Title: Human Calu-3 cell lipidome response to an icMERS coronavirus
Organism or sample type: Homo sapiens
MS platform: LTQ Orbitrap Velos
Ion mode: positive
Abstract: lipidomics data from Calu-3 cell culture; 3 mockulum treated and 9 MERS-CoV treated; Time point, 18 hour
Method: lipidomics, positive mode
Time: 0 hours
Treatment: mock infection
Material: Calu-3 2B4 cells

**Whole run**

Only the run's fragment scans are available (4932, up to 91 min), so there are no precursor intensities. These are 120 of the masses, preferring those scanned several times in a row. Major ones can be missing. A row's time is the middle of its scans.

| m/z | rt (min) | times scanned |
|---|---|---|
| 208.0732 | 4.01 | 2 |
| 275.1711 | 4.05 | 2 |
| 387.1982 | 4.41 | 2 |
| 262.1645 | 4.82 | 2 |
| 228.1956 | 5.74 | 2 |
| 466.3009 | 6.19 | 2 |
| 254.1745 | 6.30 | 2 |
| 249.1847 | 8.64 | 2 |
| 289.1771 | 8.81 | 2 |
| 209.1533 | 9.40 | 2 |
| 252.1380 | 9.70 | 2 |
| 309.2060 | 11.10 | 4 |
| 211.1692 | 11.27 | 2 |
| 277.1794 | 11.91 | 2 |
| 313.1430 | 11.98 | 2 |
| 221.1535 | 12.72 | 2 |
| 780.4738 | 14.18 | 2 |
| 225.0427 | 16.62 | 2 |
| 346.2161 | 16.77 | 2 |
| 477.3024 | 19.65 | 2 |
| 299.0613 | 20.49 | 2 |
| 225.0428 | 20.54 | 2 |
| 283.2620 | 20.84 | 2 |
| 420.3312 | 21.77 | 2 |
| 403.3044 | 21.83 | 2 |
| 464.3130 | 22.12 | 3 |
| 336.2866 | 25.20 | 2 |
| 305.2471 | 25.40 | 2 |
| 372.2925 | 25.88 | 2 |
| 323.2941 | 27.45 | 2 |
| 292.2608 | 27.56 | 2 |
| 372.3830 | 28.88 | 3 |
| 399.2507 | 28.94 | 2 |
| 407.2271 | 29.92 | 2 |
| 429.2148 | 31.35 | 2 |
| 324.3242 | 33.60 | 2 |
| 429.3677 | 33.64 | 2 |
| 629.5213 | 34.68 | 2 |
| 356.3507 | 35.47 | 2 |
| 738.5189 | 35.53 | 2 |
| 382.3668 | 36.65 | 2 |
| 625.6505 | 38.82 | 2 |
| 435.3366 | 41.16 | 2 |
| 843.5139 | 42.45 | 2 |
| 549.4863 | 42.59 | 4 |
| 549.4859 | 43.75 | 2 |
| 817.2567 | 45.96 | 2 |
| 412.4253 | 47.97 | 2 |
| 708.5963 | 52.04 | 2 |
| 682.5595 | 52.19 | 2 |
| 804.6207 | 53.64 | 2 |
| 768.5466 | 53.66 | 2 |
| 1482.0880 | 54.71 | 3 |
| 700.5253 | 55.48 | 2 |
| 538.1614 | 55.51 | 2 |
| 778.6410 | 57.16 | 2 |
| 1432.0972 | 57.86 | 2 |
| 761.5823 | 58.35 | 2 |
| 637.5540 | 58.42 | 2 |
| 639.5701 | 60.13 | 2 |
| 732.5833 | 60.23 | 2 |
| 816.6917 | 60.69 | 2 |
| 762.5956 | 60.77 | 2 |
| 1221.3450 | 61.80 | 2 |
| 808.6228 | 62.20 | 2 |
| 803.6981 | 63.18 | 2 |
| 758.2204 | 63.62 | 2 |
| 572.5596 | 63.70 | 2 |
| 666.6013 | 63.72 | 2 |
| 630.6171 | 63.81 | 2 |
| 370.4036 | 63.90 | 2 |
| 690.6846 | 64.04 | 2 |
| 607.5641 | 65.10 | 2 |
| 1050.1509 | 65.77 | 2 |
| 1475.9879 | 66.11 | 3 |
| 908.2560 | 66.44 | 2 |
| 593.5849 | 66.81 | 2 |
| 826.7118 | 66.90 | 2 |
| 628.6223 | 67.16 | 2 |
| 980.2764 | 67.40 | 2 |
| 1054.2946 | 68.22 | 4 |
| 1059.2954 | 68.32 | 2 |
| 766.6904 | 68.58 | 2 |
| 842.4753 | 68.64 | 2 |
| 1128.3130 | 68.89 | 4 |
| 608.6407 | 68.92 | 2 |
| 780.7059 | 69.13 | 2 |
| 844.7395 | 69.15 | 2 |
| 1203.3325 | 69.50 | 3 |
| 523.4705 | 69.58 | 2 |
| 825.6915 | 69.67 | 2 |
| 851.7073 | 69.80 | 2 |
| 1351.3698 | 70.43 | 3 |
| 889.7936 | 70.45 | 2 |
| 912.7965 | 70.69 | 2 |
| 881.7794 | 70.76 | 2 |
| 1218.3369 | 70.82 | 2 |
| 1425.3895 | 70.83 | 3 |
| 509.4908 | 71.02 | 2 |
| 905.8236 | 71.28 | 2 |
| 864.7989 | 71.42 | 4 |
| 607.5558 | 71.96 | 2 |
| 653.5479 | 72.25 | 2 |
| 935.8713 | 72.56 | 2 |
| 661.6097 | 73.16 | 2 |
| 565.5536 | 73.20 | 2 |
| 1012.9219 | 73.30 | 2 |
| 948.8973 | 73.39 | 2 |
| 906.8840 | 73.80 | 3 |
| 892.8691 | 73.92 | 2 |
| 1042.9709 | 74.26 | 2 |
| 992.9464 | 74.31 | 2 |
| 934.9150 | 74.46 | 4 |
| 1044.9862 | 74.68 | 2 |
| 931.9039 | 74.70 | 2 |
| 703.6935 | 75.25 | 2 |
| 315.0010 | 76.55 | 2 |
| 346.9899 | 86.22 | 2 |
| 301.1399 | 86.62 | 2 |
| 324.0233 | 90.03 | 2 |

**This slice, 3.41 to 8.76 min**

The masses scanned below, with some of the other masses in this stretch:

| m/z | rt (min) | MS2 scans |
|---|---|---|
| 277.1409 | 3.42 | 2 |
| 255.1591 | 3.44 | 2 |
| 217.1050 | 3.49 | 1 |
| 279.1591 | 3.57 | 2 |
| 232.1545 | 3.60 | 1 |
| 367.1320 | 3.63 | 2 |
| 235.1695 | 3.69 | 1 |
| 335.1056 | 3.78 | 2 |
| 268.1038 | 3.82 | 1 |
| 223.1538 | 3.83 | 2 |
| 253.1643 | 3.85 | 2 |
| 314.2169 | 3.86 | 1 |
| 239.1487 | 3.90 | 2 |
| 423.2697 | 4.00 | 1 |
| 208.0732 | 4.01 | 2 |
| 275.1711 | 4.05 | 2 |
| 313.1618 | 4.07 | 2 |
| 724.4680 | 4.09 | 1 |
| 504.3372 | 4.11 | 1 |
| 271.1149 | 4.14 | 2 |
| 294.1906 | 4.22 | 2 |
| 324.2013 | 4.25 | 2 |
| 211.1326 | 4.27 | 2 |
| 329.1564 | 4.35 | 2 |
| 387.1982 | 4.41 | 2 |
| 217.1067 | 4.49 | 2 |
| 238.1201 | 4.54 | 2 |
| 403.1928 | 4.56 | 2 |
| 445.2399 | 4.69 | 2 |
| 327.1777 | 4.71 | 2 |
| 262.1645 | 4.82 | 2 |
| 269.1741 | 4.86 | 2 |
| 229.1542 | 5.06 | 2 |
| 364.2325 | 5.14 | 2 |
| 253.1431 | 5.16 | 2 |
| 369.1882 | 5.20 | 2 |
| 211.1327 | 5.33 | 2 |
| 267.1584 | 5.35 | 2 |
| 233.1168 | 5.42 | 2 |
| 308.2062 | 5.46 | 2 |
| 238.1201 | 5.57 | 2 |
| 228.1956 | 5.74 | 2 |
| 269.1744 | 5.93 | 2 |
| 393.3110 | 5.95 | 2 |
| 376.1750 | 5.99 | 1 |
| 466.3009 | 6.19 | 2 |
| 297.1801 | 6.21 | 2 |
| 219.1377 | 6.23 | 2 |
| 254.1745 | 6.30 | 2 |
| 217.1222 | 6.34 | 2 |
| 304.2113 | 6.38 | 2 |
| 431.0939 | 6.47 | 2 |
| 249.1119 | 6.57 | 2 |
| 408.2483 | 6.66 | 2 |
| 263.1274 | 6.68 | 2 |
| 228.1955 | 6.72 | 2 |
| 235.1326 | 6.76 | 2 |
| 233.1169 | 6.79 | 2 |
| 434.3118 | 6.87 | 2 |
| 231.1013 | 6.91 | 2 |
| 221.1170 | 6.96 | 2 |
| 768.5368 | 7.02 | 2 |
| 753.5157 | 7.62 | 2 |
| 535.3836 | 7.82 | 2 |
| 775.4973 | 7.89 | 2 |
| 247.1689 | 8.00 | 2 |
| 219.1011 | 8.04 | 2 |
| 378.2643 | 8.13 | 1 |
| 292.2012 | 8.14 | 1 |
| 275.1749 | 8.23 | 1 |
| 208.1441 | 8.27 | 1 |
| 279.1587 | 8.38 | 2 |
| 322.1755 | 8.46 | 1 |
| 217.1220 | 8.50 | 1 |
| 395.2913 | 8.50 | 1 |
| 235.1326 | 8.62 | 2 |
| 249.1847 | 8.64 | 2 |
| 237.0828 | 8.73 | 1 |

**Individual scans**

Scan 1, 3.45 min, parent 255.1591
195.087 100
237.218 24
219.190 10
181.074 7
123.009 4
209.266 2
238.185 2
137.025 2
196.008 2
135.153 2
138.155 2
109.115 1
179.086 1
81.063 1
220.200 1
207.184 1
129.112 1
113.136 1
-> Composition C14H23O4+; not identified further. This scan alone may not settle the call. Some main peaks are unassigned, so the spectrum may be mixed.

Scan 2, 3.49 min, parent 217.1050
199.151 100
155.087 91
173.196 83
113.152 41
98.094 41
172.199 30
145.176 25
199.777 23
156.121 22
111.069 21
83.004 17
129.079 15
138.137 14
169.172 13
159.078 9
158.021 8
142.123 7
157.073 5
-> Best ion formula, uncertain: C9H14N4NaO+. This scan alone may not settle the call. Some main peaks are unassigned, so the spectrum may be mixed.

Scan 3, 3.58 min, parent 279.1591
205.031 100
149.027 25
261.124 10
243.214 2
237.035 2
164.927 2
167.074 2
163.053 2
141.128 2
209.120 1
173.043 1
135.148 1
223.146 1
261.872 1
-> Best ion formula, uncertain: C16H23O4+. This scan alone may not settle the call. Some main peaks are unassigned, so the spectrum may be mixed.

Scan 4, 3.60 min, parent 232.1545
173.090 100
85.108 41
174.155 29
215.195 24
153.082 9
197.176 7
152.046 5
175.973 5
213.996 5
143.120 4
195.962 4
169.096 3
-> Best ion formula, uncertain: C11H22NO4+. This scan alone may not settle the call. Some main peaks are unassigned, so the spectrum may be mixed.

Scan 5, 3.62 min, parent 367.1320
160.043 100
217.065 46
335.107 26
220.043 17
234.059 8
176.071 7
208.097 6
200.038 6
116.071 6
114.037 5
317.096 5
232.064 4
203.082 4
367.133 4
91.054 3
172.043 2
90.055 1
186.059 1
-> Likely COC(=O)C(NC(=O)Cc1ccccc1)C1NC(C(=O)O)C(C)(C)S1 (C17H22N2O5S, [M+H]+).
Peak formulas, by exact mass: 367.133 C17H23N2O5S+ precursor; 335.107 C16H19N2O4S+ loss of CH4O; 317.096 C16H17N2O3S+; 234.059 C12H12NO2S+; 232.064 C9H14NO4S+ from *C(C(=O)OC)C1NC(C(=O)O)C(C)(C)S1; 220.043 C11H10NO2S+; 208.097 C11H14NO3+ from *C(NC(=O)Cc1ccccc1)C(=O)OC; 203.082 C11H11N2O2+; 200.038 C8H10NO3S+; 176.071 C10H10NO2+; 160.043 C6H10NO2S+ from *C1NC(C(=O)O)C(C)(C)S1; 116.071 C5H10NO2+; 114.037 C5H8NS+
Structure candidates for C17H22N2O5S [M+H]+, most likely first: COC(=O)C(NC(=O)Cc1ccccc1)C1NC(C(=O)O)C(C)(C)S1 0.72; something else 0.28

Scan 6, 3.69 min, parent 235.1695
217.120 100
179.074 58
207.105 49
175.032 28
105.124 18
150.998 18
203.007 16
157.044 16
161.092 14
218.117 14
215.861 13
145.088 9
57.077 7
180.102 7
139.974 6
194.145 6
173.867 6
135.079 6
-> Best ion formula, uncertain: C15H23O2+. This scan alone may not settle the call. Some main peaks are unassigned, so the spectrum may be mixed.

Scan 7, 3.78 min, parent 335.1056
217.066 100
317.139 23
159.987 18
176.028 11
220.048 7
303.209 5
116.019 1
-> Composition C16H19N2O4S+; not identified further. This scan alone may not settle the call.

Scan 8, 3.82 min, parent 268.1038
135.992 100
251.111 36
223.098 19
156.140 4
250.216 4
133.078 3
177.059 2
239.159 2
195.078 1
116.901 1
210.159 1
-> Best ion formula, uncertain: C10H14N5O4+. This scan alone may not settle the call. Some main peaks are unassigned, so the spectrum may be mixed.

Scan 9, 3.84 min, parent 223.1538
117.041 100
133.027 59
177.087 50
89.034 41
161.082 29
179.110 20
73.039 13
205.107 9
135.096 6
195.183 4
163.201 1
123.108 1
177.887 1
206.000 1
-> Composition C10H23O5+; not identified further. This scan alone may not settle the call. Some main peaks are unassigned, so the spectrum may be mixed.

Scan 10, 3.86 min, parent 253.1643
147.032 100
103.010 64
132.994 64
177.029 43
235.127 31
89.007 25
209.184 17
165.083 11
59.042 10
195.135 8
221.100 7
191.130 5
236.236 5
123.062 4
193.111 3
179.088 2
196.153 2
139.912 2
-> Composition C11H25O6+; not identified further. This scan alone may not settle the call. Some main peaks are unassigned, so the spectrum may be mixed.

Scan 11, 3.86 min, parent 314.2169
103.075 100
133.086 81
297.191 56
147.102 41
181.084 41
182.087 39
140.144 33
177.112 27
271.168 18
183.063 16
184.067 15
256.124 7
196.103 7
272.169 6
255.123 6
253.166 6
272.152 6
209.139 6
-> Best ion formula, uncertain: C13H32NO7+. This scan alone may not settle the call.
Peak formulas, by exact mass: 297.191 C13H29O7+ loss of NH3; 209.139 C9H21O5+; 147.102 C7H15O3+; 133.086 C6H13O3+; 103.075 C5H11O2+

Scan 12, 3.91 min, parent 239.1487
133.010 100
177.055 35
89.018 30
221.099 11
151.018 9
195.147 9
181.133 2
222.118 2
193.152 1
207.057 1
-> Composition C10H23O6+; not identified further. This scan alone may not settle the call. Some main peaks are unassigned, so the spectrum may be mixed.

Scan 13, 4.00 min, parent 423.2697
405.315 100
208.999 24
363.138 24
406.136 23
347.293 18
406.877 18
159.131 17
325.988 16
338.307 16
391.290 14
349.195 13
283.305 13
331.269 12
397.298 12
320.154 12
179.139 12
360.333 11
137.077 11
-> No confident match or formula.

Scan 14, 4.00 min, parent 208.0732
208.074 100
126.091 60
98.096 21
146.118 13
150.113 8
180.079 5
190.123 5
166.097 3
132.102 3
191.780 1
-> Small ions: 98.096 C6H12N+. Tentative formulas, best first: C7H15NO4P+, score 0.17.

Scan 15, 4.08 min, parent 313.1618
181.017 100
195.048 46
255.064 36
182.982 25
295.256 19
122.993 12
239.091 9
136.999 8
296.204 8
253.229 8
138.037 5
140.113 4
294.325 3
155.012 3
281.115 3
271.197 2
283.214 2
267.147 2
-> Best ion formula, uncertain: C14H26NaO6+. This scan alone may not settle the call. Some main peaks are unassigned, so the spectrum may be mixed.

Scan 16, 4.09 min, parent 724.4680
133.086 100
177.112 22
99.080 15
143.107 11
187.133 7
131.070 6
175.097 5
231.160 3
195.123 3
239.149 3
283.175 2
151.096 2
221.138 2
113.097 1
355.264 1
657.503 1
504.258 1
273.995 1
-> Best ion formula, uncertain: C32H70NO16+.
Peak formulas, by exact mass: 187.133 C10H19O3+; 177.112 C8H17O4+; 175.097 C8H15O4+; 143.107 C8H15O2+; 133.086 C6H13O3+; 131.070 C6H11O3+; 99.080 C6H11O+
Structure candidates for C32H66O16 [M+NH4]+, most likely first: OCCOCCOCCOCCOCCOCCOCCOCCCCOCCOCCOCCOCCOCCOCCOCCO (in silico) 0.16; something else 0.84

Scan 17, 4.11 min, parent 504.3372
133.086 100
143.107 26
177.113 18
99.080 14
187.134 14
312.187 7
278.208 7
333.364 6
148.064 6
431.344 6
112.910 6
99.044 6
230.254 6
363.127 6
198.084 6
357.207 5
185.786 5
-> C22H50NO11+; most likely C22H46O11 as [M+NH4]+. No structure assigned. Class: Organooxygen compounds.
Peak formulas, by exact mass: 187.134 C10H19O3+; 177.113 C8H17O4+; 143.107 C8H15O2+; 133.086 C6H13O3+; 99.080 C6H11O+; 99.044 C5H7O2+
Structure candidates for C22H46O11 [M+NH4]+, most likely first: CCC(O)COCCOCCOCCOCCOCCOCCOCCOCCOCCO 0.06; CCOCCOCCOCCOCCOCCOCCOCCOCCOCCOCCO 0.06; CCCCOC(O)COCCOCCOCCOCCOCCOCCOCCOCCO 0.03; something else 0.85

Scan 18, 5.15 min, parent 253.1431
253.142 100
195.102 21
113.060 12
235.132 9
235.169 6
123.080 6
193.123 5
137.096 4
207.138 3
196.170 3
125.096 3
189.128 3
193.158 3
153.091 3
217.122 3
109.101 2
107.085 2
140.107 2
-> Composition C14H21O4+; not identified further.
Peak formulas, by exact mass: 253.142 C14H21O4+ precursor; 235.132 C14H19O3+ loss of H2O; 217.122 C14H17O2+ loss of 2 H2O; 207.138 C13H19O2+ loss of CH2O2; 195.102 C11H15O3+ loss of C3H6O; 193.123 C12H17O2+ loss of C2H4O2; 189.128 C13H17O+ loss of CH2O2 + H2O; 153.091 C9H13O2+; 137.096 C9H13O+; 125.096 C8H13O+; 123.080 C8H11O+; 113.060 C6H9O2+; 109.101 C8H13+; 107.085 C8H11+

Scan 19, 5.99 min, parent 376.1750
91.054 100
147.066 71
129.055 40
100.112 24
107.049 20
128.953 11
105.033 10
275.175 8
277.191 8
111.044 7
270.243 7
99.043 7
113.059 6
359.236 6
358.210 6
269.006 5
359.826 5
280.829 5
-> Composition C20H26NO6+; not identified further.
Peak formulas, by exact mass: 147.066 C6H11O4+; 129.055 C6H9O3+; 113.059 C6H9O2+; 111.044 C6H7O2+; 107.049 C7H7O+; 105.033 C7H5O+; 99.043 C5H7O2+; 91.054 C7H7+

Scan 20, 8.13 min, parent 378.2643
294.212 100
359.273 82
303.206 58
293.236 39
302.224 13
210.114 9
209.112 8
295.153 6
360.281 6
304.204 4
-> Best ion formula, uncertain: C23H32N5+. This ion alone may not settle the call.

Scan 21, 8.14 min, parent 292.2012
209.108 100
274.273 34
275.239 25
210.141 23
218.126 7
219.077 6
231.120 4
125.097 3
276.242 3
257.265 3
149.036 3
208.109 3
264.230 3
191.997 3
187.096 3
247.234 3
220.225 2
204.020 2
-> Composition C16H26N3O2+; not identified further. This scan alone may not settle the call. Some main peaks are unassigned, so the spectrum may be mixed.

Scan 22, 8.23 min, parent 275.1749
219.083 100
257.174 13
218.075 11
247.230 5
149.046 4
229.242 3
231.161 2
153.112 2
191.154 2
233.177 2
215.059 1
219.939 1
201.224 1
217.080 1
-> Best ion formula, uncertain: C16H23N2O2+. This scan alone may not settle the call. Some main peaks are unassigned, so the spectrum may be mixed.

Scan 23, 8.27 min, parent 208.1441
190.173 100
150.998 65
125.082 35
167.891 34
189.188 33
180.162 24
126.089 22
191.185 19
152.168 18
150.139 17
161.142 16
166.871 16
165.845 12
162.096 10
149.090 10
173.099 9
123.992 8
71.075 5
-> Composition C11H18N3O+; not identified further. This scan alone may not settle the call. Some main peaks are unassigned, so the spectrum may be mixed.

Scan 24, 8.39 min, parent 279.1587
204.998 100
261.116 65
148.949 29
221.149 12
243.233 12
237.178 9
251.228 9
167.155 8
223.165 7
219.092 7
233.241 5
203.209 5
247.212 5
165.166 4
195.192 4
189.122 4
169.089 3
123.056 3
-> Composition C16H23O4+; not identified further. This scan alone may not settle the call. Some main peaks are unassigned, so the spectrum may be mixed.

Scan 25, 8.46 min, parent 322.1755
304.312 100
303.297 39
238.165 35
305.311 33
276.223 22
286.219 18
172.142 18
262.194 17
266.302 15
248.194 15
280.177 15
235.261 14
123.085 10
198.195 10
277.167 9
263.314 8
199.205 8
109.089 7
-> Best ion formula, uncertain: C16H24N3O4+. This scan alone may not settle the call. Some main peaks are unassigned, so the spectrum may be mixed.

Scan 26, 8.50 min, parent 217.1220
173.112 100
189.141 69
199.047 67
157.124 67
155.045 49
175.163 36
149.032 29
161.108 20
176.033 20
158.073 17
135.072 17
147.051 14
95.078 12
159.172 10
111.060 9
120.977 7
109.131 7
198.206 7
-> Composition C14H17O2+; not identified further. This scan alone may not settle the call. Some main peaks are unassigned, so the spectrum may be mixed.

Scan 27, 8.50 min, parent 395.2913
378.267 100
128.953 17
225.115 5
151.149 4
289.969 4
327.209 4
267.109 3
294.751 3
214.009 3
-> Best ion formula, uncertain: C23H35N6+. This scan alone may not settle the call.
Peak formulas, by exact mass: 378.267 C23H32N5+ loss of NH3; 225.115 C13H13N4+

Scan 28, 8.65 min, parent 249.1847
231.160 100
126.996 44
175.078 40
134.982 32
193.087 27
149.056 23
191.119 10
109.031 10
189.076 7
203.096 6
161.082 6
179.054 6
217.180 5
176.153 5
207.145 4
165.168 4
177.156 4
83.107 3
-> Composition C16H25O2+; not identified further. This scan alone may not settle the call. Some main peaks are unassigned, so the spectrum may be mixed.

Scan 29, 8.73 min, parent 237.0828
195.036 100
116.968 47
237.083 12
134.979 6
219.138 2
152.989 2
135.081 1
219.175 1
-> Likely inorganic or metal-containing ion.

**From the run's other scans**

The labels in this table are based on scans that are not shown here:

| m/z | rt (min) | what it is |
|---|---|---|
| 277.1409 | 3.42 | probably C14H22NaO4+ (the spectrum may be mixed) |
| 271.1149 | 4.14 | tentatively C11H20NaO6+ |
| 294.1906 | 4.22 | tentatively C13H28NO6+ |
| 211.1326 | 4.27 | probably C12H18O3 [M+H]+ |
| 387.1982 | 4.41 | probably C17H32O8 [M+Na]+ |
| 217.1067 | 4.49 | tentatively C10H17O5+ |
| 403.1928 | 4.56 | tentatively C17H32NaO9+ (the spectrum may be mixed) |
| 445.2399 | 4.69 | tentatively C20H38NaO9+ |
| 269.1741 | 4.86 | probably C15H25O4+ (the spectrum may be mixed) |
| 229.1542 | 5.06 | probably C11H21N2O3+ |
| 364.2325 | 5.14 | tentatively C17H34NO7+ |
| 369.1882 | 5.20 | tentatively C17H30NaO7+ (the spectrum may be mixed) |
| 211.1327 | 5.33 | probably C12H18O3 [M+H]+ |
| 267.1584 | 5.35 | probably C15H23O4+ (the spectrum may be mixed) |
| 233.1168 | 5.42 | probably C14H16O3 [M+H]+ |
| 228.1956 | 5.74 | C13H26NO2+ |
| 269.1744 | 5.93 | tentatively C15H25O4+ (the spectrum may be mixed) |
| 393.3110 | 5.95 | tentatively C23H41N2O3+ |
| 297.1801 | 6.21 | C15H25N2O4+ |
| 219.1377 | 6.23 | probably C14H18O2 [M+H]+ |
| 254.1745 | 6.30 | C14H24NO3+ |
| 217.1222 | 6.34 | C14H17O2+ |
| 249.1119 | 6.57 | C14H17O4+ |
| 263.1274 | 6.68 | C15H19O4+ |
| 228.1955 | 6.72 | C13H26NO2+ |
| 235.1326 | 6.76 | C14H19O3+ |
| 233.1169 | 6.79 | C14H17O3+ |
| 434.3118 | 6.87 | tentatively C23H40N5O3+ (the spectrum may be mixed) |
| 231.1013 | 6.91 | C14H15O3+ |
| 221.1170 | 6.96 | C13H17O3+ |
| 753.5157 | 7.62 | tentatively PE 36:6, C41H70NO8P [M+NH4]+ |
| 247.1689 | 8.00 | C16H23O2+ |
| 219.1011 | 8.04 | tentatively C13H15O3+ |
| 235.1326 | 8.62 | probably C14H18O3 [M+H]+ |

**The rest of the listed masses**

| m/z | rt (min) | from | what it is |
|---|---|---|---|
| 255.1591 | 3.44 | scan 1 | probably C14H23O4+ (the spectrum may be mixed) |
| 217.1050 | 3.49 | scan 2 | tentatively C9H14N4NaO+ (the spectrum may be mixed) |
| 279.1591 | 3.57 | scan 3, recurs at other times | tentatively C16H23O4+ (the spectrum may be mixed) (perhaps background, or a peak's tail) |
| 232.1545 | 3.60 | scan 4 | tentatively C11H22NO4+ (the spectrum may be mixed) |
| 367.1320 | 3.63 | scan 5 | likely COC(=O)C(NC(=O)Cc1ccccc1)C1NC(C(=O)O)C(C)(C)S1, C17H22N2O5S [M+H]+ |
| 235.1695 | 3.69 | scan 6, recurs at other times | tentatively C15H23O2+ (the spectrum may be mixed) (perhaps background, or a peak's tail) |
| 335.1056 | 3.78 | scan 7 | probably C16H19N2O4S+ |
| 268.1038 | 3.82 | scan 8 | tentatively C10H14N5O4+ (the spectrum may be mixed) |
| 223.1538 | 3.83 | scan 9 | probably C10H23O5+ (the spectrum may be mixed) |
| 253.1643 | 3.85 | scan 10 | probably C11H25O6+ (the spectrum may be mixed) |
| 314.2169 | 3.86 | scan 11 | tentatively C13H32NO7+ |
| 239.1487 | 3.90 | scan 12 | probably C10H23O6+ (the spectrum may be mixed) |
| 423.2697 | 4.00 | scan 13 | no label |
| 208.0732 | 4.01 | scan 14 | no label |
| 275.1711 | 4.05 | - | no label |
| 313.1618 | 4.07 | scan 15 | tentatively C14H26NaO6+ (the spectrum may be mixed) |
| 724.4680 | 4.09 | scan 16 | tentatively C32H70NO16+ |
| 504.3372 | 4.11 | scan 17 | probably C22H46O11 [M+NH4]+ |
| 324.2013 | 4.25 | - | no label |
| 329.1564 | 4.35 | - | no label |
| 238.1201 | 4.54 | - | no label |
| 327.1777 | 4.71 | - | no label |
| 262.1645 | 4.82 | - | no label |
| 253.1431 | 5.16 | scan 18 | C14H21O4+ |
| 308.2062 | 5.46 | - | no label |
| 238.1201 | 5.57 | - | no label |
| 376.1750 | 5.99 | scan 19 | C20H26NO6+ |
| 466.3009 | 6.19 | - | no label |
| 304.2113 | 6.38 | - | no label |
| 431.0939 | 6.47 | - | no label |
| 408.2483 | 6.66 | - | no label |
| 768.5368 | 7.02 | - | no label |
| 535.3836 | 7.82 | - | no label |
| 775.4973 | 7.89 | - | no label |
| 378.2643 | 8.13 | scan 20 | tentatively C23H32N5+ |
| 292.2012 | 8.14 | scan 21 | probably C16H26N3O2+ (the spectrum may be mixed) |
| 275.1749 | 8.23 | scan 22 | tentatively C16H23N2O2+ (the spectrum may be mixed) |
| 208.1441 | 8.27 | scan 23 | probably C11H18N3O+ (the spectrum may be mixed) |
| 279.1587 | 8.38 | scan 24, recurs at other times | probably C16H23O4+ (the spectrum may be mixed) (perhaps background, or a peak's tail) |
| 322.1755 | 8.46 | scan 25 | tentatively C16H24N3O4+ (the spectrum may be mixed) |
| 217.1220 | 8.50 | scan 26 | probably C14H17O2+ (the spectrum may be mixed) |
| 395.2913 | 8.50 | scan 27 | tentatively C23H35N6+ |
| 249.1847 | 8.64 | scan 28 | probably C16H25O2+ (the spectrum may be mixed) |
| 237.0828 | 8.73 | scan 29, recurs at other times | probably an inorganic or metal-containing ion (perhaps background, or a peak's tail) |